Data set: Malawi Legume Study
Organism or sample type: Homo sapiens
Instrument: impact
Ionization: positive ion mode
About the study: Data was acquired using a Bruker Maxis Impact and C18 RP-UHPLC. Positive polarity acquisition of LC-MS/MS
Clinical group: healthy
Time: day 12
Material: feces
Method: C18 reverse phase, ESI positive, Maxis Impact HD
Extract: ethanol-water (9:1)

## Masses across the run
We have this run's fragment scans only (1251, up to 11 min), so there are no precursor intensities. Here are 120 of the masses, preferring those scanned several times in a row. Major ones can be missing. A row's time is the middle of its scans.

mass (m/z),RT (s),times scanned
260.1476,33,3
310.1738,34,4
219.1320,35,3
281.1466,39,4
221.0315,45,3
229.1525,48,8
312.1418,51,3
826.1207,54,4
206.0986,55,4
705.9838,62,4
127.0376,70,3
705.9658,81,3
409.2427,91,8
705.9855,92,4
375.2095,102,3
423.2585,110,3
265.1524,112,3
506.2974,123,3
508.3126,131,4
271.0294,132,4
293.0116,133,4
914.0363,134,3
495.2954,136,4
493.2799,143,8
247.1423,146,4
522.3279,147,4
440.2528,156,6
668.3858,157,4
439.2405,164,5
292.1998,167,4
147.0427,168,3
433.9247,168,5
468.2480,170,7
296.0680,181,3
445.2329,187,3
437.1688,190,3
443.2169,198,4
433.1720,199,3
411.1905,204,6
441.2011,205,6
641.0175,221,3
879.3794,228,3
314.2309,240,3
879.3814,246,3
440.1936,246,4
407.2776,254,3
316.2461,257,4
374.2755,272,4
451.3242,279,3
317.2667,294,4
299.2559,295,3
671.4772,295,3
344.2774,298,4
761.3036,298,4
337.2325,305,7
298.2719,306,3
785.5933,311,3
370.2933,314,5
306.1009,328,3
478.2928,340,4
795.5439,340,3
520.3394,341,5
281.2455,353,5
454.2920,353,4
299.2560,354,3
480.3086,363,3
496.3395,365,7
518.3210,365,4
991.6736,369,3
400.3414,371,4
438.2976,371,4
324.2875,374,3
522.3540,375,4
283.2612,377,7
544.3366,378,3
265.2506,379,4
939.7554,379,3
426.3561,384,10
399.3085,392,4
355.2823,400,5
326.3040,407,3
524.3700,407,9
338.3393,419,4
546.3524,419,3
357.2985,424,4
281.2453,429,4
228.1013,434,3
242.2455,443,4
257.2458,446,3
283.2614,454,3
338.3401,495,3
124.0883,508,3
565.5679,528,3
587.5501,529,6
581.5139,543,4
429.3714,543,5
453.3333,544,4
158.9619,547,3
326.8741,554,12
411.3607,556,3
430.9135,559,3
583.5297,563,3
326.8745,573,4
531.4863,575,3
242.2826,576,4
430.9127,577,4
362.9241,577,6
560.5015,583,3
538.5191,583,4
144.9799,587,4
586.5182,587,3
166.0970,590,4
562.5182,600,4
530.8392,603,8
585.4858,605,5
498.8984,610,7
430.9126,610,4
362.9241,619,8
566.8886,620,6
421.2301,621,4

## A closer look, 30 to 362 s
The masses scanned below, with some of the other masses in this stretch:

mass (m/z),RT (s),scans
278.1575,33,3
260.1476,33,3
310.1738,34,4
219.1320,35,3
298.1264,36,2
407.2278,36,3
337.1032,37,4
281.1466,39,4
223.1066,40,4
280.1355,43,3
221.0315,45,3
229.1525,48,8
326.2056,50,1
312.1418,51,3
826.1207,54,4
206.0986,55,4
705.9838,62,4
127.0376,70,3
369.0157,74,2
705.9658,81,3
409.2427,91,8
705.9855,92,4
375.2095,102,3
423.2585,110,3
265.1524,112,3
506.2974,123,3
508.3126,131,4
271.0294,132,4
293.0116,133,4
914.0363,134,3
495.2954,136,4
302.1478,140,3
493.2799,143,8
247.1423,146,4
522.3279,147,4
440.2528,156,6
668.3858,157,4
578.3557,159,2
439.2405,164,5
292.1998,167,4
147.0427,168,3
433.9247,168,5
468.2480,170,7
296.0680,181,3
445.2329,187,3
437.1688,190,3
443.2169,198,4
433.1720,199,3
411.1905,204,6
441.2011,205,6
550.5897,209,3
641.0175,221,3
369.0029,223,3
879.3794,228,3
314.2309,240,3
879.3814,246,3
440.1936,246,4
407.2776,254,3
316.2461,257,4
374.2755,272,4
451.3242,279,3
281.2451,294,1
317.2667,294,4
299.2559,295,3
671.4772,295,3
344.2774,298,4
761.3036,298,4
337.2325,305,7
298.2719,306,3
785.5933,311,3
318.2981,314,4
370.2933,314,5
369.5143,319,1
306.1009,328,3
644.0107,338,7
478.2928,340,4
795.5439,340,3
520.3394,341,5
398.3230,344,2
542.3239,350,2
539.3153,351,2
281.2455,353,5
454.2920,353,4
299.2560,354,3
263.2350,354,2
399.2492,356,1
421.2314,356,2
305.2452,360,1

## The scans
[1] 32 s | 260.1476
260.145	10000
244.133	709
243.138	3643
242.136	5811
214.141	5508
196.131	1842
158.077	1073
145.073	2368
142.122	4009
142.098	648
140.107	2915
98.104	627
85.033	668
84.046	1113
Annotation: Losses from the precursor: H2O to 242.136, CH2O2 to 214.141, CH2O2 + H2O to 196.131. Low-mass fragments fit 140.107 C8H14NO+.

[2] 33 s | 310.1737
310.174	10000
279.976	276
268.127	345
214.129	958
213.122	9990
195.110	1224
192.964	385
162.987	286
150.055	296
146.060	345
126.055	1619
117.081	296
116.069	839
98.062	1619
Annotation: Low-mass fragments fit 126.055 C6H8NO2+, 116.069 C5H10NO2+.

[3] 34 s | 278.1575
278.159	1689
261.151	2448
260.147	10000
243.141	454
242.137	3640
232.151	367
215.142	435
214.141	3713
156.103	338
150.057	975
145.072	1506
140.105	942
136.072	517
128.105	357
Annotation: Losses from the precursor: H2O to 260.147, 2 H2O to 242.137, CH2O2 + H2O to 214.141.

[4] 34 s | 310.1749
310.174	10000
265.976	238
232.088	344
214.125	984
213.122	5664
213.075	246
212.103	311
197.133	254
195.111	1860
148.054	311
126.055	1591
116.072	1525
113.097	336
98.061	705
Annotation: [M+H]+ of C15H23N3O4; probably Pro-Pro-Pro, O=C(O)C1CCCN1C(=O)C1CCCN1C(=O)C1CCCN1 or a near isomer. (p = 0.73).
Annotated peaks:
- 98.061 C5H8NO+
- 113.097 C7H13O+ loss of C8H11N3O3
- 126.055 C6H8NO2+ loss of C9H16N2O2
- 195.111 C10H15N2O2+ loss of C5H9NO2
- 212.103 C9H14N3O3+ loss of C6H10O
- 213.122 C10H17N2O3+ loss of C5H7NO
- 310.174 C15H24N3O4+ precursor

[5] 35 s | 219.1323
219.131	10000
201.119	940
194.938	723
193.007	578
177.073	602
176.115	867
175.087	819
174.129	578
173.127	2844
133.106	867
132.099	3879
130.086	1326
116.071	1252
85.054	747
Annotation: Ion formula C9H19N2O4+; adduct and structure open. A better scan would help confirm this.

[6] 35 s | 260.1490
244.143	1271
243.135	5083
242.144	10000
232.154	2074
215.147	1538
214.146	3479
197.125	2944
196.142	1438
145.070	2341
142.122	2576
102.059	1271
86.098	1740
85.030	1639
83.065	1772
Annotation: Best ion formula, uncertain: C12H22NO5+. Some main peaks are unassigned, so the spectrum may be mixed.

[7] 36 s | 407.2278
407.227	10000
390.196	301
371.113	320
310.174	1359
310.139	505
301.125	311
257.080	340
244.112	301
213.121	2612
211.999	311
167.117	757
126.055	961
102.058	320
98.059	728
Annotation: Best ion formula, uncertain: C20H31N4O5+. (p = 0.59).
Chance of each structure for C20H30N4O5 [M+H]+:
- 0.12 O=C(O)C1CCCN1C(=O)C1CCCN1C(=O)C1CCCN1C(=O)C1CCCN1 (in silico)
- 0.06 O=C(OC(=O)C1CCCN1C(=O)C1CCCN1)C1CCCN1C(=O)C1CCCN1
- 0.82 other
Annotated peaks:
- 98.059 C5H8NO+
- 126.055 C6H8NO2+
- 167.117 C9H15N2O+
- 213.121 C10H17N2O3+ loss of C10H14N2O2
- 244.112 C18H14N+
- 310.139 C14H20N3O5+ loss of C6H11N
- 310.174 C15H24N3O4+ loss of C5H7NO
- 407.227 C20H31N4O5+ precursor

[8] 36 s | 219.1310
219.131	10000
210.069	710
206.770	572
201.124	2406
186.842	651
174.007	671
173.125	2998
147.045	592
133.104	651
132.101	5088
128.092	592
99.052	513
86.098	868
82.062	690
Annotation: Losses from the precursor: CH2O2 to 173.125.

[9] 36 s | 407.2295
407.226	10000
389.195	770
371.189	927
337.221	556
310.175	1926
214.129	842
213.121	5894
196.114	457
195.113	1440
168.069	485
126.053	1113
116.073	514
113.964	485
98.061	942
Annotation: Best ion formula, uncertain: C20H31N4O5+. A better scan would help confirm this.

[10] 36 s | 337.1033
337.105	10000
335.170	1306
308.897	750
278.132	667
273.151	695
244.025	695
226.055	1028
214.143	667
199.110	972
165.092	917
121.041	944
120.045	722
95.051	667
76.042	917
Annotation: Best ion formula, uncertain: C18H18NaO5+. Another ion of the same compound would help confirm this.

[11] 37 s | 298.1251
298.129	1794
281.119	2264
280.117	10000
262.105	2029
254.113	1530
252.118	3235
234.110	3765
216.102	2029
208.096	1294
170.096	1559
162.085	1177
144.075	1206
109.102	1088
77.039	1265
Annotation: Losses from the precursor: CH2O2 to 252.118. Low-mass fragments fit 170.096 C12H12N+, 144.075 C5H10N3O2+, 77.039 C6H5+.

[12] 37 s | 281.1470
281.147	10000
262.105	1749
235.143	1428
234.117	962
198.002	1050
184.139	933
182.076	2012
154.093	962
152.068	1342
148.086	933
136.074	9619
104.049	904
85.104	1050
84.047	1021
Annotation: No annotation.

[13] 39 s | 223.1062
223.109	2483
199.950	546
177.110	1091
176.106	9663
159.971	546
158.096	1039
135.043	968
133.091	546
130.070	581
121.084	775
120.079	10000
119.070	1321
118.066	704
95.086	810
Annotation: Ion C11H15N2O3+, likely [M+H]+ of C11H14N2O3; structure open.

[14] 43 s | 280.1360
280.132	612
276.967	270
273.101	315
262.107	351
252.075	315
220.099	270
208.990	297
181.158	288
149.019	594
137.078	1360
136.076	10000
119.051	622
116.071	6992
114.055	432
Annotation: Low-mass fragments fit 116.071 C5H10NO2+. Candidate ion formulas, none certain: C15H22NO2S+, score 0.30.

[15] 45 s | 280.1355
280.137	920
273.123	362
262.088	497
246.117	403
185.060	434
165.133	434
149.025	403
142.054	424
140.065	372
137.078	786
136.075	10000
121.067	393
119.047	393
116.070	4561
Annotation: Low-mass fragments fit 116.070 C5H10NO2+. Candidate ion formulas, none certain: C15H22NO2S+, score 0.15.

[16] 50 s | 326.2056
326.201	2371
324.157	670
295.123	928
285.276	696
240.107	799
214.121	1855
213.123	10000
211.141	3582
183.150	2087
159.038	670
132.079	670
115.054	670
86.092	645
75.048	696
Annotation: Ion C16H28N3O4+, likely [M+H]+ of C16H27N3O4; structure open. A better scan would help confirm this. (p = 0.82).
Chance of each structure for C16H27N3O4 [M+H]+:
- 0.29 Ile-Pro-Pro, CCC(C)C(N)C(=O)N1CCCC1C(=O)N1CCCC1C(=O)O
- 0.23 Leu-Pro-Pro, CC(C)CC(N)C(=O)N1CCCC1C(=O)N1CCCC1C(=O)O
- 0.48 other
Annotated peaks:
- 115.054 C9H7+
- 132.079 C9H10N+ loss of C7H18N2O4
- 183.150 C10H19N2O+ loss of C6H9NO3
- 213.123 C10H17N2O3+ loss of C6H11NO
- 214.121 C14H16NO+

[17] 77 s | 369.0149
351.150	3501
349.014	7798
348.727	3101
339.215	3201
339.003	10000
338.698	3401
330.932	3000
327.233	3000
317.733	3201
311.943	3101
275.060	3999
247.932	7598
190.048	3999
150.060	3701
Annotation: Losses from the precursor: CH2O to 339.003.

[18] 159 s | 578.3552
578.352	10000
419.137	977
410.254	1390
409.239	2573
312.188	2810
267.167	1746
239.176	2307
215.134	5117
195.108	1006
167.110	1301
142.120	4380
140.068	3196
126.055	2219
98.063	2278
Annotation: Unknown.

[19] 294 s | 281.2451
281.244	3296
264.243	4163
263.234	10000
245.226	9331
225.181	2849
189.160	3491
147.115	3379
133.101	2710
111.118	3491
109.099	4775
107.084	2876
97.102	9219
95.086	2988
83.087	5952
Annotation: Losses from the precursor: H2O to 263.234, C4H8 to 225.181.

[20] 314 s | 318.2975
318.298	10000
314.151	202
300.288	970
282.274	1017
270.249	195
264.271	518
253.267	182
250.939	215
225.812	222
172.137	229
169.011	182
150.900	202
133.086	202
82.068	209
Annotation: Losses from the precursor: 2 H2O to 282.274.

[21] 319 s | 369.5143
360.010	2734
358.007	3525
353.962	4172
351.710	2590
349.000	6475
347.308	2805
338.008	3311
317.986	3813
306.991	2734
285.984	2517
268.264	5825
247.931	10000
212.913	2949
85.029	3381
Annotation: Low-mass fragments fit 85.029 C4H5O2+.

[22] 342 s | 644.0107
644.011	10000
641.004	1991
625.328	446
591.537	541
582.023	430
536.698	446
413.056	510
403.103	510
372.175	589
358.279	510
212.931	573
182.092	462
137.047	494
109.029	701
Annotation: Low-mass fragments fit 109.029 C6H5O2+.

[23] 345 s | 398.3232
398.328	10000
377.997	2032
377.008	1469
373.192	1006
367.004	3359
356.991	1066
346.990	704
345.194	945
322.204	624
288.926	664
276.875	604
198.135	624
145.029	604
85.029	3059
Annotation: Best ion formula, uncertain: C23H44NO4+. A better scan would help confirm this.

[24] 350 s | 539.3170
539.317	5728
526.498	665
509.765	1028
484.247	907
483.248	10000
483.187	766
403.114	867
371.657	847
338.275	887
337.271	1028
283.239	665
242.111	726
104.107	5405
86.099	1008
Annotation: Low-mass fragments fit 104.107 C5H14NO+. Often a marker: 104.107 (choline); isomers are possible.

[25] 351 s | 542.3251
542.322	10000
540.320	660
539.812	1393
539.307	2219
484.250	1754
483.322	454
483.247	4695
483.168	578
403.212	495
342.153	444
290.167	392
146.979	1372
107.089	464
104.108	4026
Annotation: Probably LPC 18:2, C26H50NO7P, as [M+Na]+. Another ion of the same compound would help confirm this. (p = 0.75).
Annotated peaks:
- 104.108 C5H14NO+
- 483.247 C23H41NaO7P+ loss of C3H9N
- 483.322 C25H49NaO5P+ loss of CHNO2

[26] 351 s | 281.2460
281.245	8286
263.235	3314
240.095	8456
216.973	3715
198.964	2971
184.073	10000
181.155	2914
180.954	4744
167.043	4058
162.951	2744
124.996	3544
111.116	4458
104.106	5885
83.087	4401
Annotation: Losses from the precursor: H2O to 263.235. Low-mass fragments fit 111.116 C8H15+.

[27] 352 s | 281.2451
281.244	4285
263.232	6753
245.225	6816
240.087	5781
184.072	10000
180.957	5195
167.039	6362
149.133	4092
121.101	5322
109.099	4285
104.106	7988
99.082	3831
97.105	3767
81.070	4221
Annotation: Losses from the precursor: H2O to 263.232. Low-mass fragments fit 104.106 C5H14NO+, 81.070 C6H9+. Often a marker: 104.106 (choline); isomers are possible.

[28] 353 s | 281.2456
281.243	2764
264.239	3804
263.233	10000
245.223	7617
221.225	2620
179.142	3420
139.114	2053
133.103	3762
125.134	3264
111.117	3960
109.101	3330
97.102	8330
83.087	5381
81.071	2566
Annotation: Ion formula C18H33O2+; adduct and structure open. A better scan would help confirm this.

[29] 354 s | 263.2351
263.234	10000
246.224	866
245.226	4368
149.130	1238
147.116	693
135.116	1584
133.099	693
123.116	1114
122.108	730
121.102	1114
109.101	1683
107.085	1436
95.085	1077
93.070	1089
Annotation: Best ion formula, uncertain: C18H31O+. (p = 0.86).
Annotated peaks:
- 93.070 C7H9+ loss of C11H22O
- 95.085 C7H11+ loss of C11H20O
- 107.085 C8H11+ loss of C10H20O
- 109.101 C8H13+ loss of C10H18O
- 121.102 C9H13+ loss of C9H18O
- 123.116 C9H15+ loss of C9H16O
- 135.116 C10H15+ loss of C8H16O
- 147.116 C11H15+ loss of C7H16O
- 245.226 C18H29+ loss of H2O
- 263.234 C18H31O+ precursor

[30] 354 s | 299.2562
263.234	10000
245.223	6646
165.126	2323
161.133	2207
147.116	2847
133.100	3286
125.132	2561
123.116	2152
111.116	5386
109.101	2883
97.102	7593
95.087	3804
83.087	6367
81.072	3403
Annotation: Ion C18H35O3+, likely [M+H]+ of C18H34O3; structure open. (p = 0.78).
Chance of each structure for C18H34O3 [M+H]+:
- 0.30 FA 18:1+1O, CCCCCCCCC1OC1CCCCCCCC(=O)O
- 0.05 10-Oxooctadecanoic acid, CCCCCCCCC(=O)CCCCCCCCC(=O)O
- 0.04 12-Oxooctadecanoic acid, CCCCCCC(=O)CCCCCCCCCCC(=O)O
- 0.61 other
Annotated peaks:
- 95.087 C7H11+
- 97.102 C7H13+
- 109.101 C8H13+ loss of C10H22O3
- 111.116 C8H15+ loss of C10H20O3
- 123.116 C9H15+ loss of C9H20O3
- 125.132 C9H17+ loss of C9H18O3
- 133.100 C10H13+
- 147.116 C11H15+
- 263.234 C18H31O+ loss of 2 H2O

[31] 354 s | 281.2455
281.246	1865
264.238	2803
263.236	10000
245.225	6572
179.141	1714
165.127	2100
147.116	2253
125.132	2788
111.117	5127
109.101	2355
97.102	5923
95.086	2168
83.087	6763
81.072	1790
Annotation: Appears at about the same time as scan 30, and together they fit one molecule, C18H34O3, as [M+H]+ there and [M+H-H2O]+ here. That would make the ion C18H33O2+.
Annotated peaks:
- 95.086 C7H11+ loss of C11H22O2
- 97.102 C7H13+ loss of C11H20O2
- 109.101 C8H13+ loss of C10H20O2
- 111.117 C8H15+ loss of C10H18O2
- 125.132 C9H17+ loss of C9H16O2
- 147.116 C11H15+
- 165.127 C11H17O+ loss of C7H16O
- 245.225 C18H29+ loss of 2 H2O
- 263.236 C18H31O+ loss of H2O
- 281.246 C18H33O2+ precursor

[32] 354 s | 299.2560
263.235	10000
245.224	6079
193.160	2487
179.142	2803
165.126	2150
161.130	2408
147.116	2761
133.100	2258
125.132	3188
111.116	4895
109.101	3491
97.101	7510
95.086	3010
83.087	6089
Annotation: Best ion formula, uncertain: C18H35O3+. A better scan would help confirm this. (p = 0.62).
Annotated peaks:
- 95.086 C7H11+
- 97.101 C7H13+
- 109.101 C8H13+ loss of C10H22O3
- 111.116 C8H15+ loss of C10H20O3
- 125.132 C9H17+ loss of C9H18O3
- 133.100 C10H13+
- 147.116 C11H15+
- 245.224 C18H29+ loss of 3 H2O
- 263.235 C18H31O+ loss of 2 H2O

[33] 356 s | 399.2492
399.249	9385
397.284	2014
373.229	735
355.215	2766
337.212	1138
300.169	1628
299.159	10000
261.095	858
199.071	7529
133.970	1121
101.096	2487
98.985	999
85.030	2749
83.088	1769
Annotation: Tentatively Tri(butoxyethyl)phosphate, CCCCOCCOP(=O)(OCCOCCCC)OCCOCCCC (C18H39O7P, [M+H]+). (p = 0.58).
Chance of each structure for C18H39O7P [M+H]+:
- 0.64 Tri(butoxyethyl)phosphate, CCCCOCCOP(=O)(OCCOCCCC)OCCOCCCC
- 0.09 tris[1-(2-methylpropoxy)ethyl] phosphate, CC(C)COC(C)OP(=O)(OC(C)OCC(C)C)OC(C)OCC(C)C
- 0.27 other
Annotated peaks:
- 98.985 H4O4P+
- 101.096 C6H13O+
- 199.071 C6H16O5P+
- 299.159 C12H28O6P+ loss of C6H12O
- 337.212 C16H34O5P+ loss of C2H6O2
- 399.249 C18H40O7P+ precursor

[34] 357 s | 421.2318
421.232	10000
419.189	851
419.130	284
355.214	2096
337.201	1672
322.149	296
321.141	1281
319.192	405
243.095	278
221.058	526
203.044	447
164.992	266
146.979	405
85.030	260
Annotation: Elutes with scan 33, and together they fit one molecule, C18H39O7P, as [M+H]+ there and [M+Na]+ here. So this ion is probably C18H39NaO7P+.

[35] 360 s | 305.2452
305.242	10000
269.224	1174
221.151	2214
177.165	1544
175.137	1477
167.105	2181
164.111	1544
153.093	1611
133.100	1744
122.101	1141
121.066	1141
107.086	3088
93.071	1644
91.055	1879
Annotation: Losses from the precursor: 2 H2O to 269.224. Low-mass fragments fit 91.055 C7H7+. Often a marker: 91.055 (benzyl or tropylium); isomers are possible.

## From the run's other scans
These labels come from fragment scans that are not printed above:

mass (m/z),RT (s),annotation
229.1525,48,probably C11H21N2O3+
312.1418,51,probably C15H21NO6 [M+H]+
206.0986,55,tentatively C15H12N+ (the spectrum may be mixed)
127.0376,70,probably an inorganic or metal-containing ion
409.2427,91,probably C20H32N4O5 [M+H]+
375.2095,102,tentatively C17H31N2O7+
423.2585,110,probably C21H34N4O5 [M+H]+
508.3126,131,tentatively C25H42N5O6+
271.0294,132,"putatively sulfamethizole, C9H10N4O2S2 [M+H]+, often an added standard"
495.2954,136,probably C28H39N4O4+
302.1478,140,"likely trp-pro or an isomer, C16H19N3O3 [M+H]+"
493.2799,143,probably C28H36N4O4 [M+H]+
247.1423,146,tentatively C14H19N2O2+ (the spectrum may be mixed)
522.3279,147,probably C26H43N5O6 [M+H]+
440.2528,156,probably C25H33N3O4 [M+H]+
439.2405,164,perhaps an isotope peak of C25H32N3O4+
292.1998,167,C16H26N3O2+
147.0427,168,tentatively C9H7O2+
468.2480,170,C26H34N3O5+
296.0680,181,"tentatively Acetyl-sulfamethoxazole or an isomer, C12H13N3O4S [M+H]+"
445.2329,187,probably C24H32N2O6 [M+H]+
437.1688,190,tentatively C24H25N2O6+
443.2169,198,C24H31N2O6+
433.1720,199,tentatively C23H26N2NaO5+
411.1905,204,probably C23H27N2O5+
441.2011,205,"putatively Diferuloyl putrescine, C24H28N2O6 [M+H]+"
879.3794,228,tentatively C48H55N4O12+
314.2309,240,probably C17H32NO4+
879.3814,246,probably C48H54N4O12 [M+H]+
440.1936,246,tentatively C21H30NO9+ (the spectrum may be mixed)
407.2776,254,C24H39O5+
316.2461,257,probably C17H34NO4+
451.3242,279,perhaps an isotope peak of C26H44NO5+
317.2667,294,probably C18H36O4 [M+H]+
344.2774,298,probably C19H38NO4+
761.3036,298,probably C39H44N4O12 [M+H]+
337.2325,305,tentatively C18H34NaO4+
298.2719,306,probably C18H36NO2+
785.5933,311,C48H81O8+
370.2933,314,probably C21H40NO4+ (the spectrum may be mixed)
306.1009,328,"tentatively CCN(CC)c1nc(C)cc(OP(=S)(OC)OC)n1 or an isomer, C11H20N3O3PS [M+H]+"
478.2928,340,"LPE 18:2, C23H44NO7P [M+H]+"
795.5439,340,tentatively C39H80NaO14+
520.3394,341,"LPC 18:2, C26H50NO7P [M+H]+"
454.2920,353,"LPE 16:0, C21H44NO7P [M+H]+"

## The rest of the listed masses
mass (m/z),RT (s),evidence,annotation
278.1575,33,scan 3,not assigned
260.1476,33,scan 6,tentatively C12H22NO5+ (the spectrum may be mixed)
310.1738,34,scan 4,"likely Pro-Pro-Pro or an isomer, C15H23N3O4 [M+H]+"
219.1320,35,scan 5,probably C9H19N2O4+
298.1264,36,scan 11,not assigned
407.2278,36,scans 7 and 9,tentatively C20H31N4O5+
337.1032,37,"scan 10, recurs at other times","tentatively C18H18NaO5+ (perhaps background, or a peak's tail)"
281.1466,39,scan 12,not assigned
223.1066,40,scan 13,probably C11H14N2O3 [M+H]+
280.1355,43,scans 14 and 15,not assigned
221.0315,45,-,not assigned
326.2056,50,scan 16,probably C16H27N3O4 [M+H]+
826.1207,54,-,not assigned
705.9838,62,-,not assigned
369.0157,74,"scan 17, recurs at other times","not assigned (perhaps background, or a peak's tail)"
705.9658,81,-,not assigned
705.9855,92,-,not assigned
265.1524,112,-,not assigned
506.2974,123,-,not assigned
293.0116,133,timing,"probably [M+Na]+ of the molecule that gives 271.0294 (putatively sulfamethizole), often an added standard"
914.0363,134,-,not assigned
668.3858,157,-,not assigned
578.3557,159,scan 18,not assigned
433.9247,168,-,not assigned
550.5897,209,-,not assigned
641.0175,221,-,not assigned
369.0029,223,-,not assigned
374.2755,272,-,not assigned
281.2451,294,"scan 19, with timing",probably [M+H-2H2O]+ of the molecule that gives 317.2667 (C18H36O4)
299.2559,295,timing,probably [M+H-H2O]+ of the molecule that gives 317.2667 (C18H36O4)
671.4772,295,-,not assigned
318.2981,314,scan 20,not assigned
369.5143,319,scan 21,not assigned
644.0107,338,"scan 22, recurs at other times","not assigned (perhaps background, or a peak's tail)"
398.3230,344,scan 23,tentatively C23H44NO4+
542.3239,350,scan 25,"likely LPC 18:2, C26H50NO7P [M+Na]+"
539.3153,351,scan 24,not assigned
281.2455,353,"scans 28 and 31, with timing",probably [M+H-H2O]+ of the molecule that gives 299.2560 (C18H34O3)
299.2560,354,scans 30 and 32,probably C18H34O3 [M+H]+
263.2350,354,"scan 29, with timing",probably [M+H-2H2O]+ of the molecule that gives 299.2560 (C18H34O3)
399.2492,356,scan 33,"tentatively Tri(butoxyethyl)phosphate, C18H39O7P [M+H]+, usually a lab contaminant"
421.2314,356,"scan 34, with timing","probably [M+Na]+ of the molecule that gives 399.2492 (tentatively Tri(butoxyethyl)phosphate), usually a lab contaminant"
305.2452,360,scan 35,not assigned

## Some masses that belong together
- At 132 s, 2 masses probably come from one molecule, putatively sulfamethizole (C9H10N4O2S2), often an added standard: 271.0294 [M+H]+ and 293.0116 [M+Na]+.
- At 294 s, 3 masses probably come from one molecule, C18H36O4: 317.2667 [M+H]+, 299.2559 [M+H-H2O]+ and 281.2451 [M+H-2H2O]+.
- At 354 s, 3 masses probably come from one molecule, C18H34O3: 299.2560 [M+H]+, 281.2455 [M+H-H2O]+ and 263.2350 [M+H-2H2O]+.
- At 356 s, 2 masses probably come from one molecule, tentatively Tri(butoxyethyl)phosphate (C18H39O7P), usually a lab contaminant: 399.2492 [M+H]+ and 421.2314 [M+Na]+.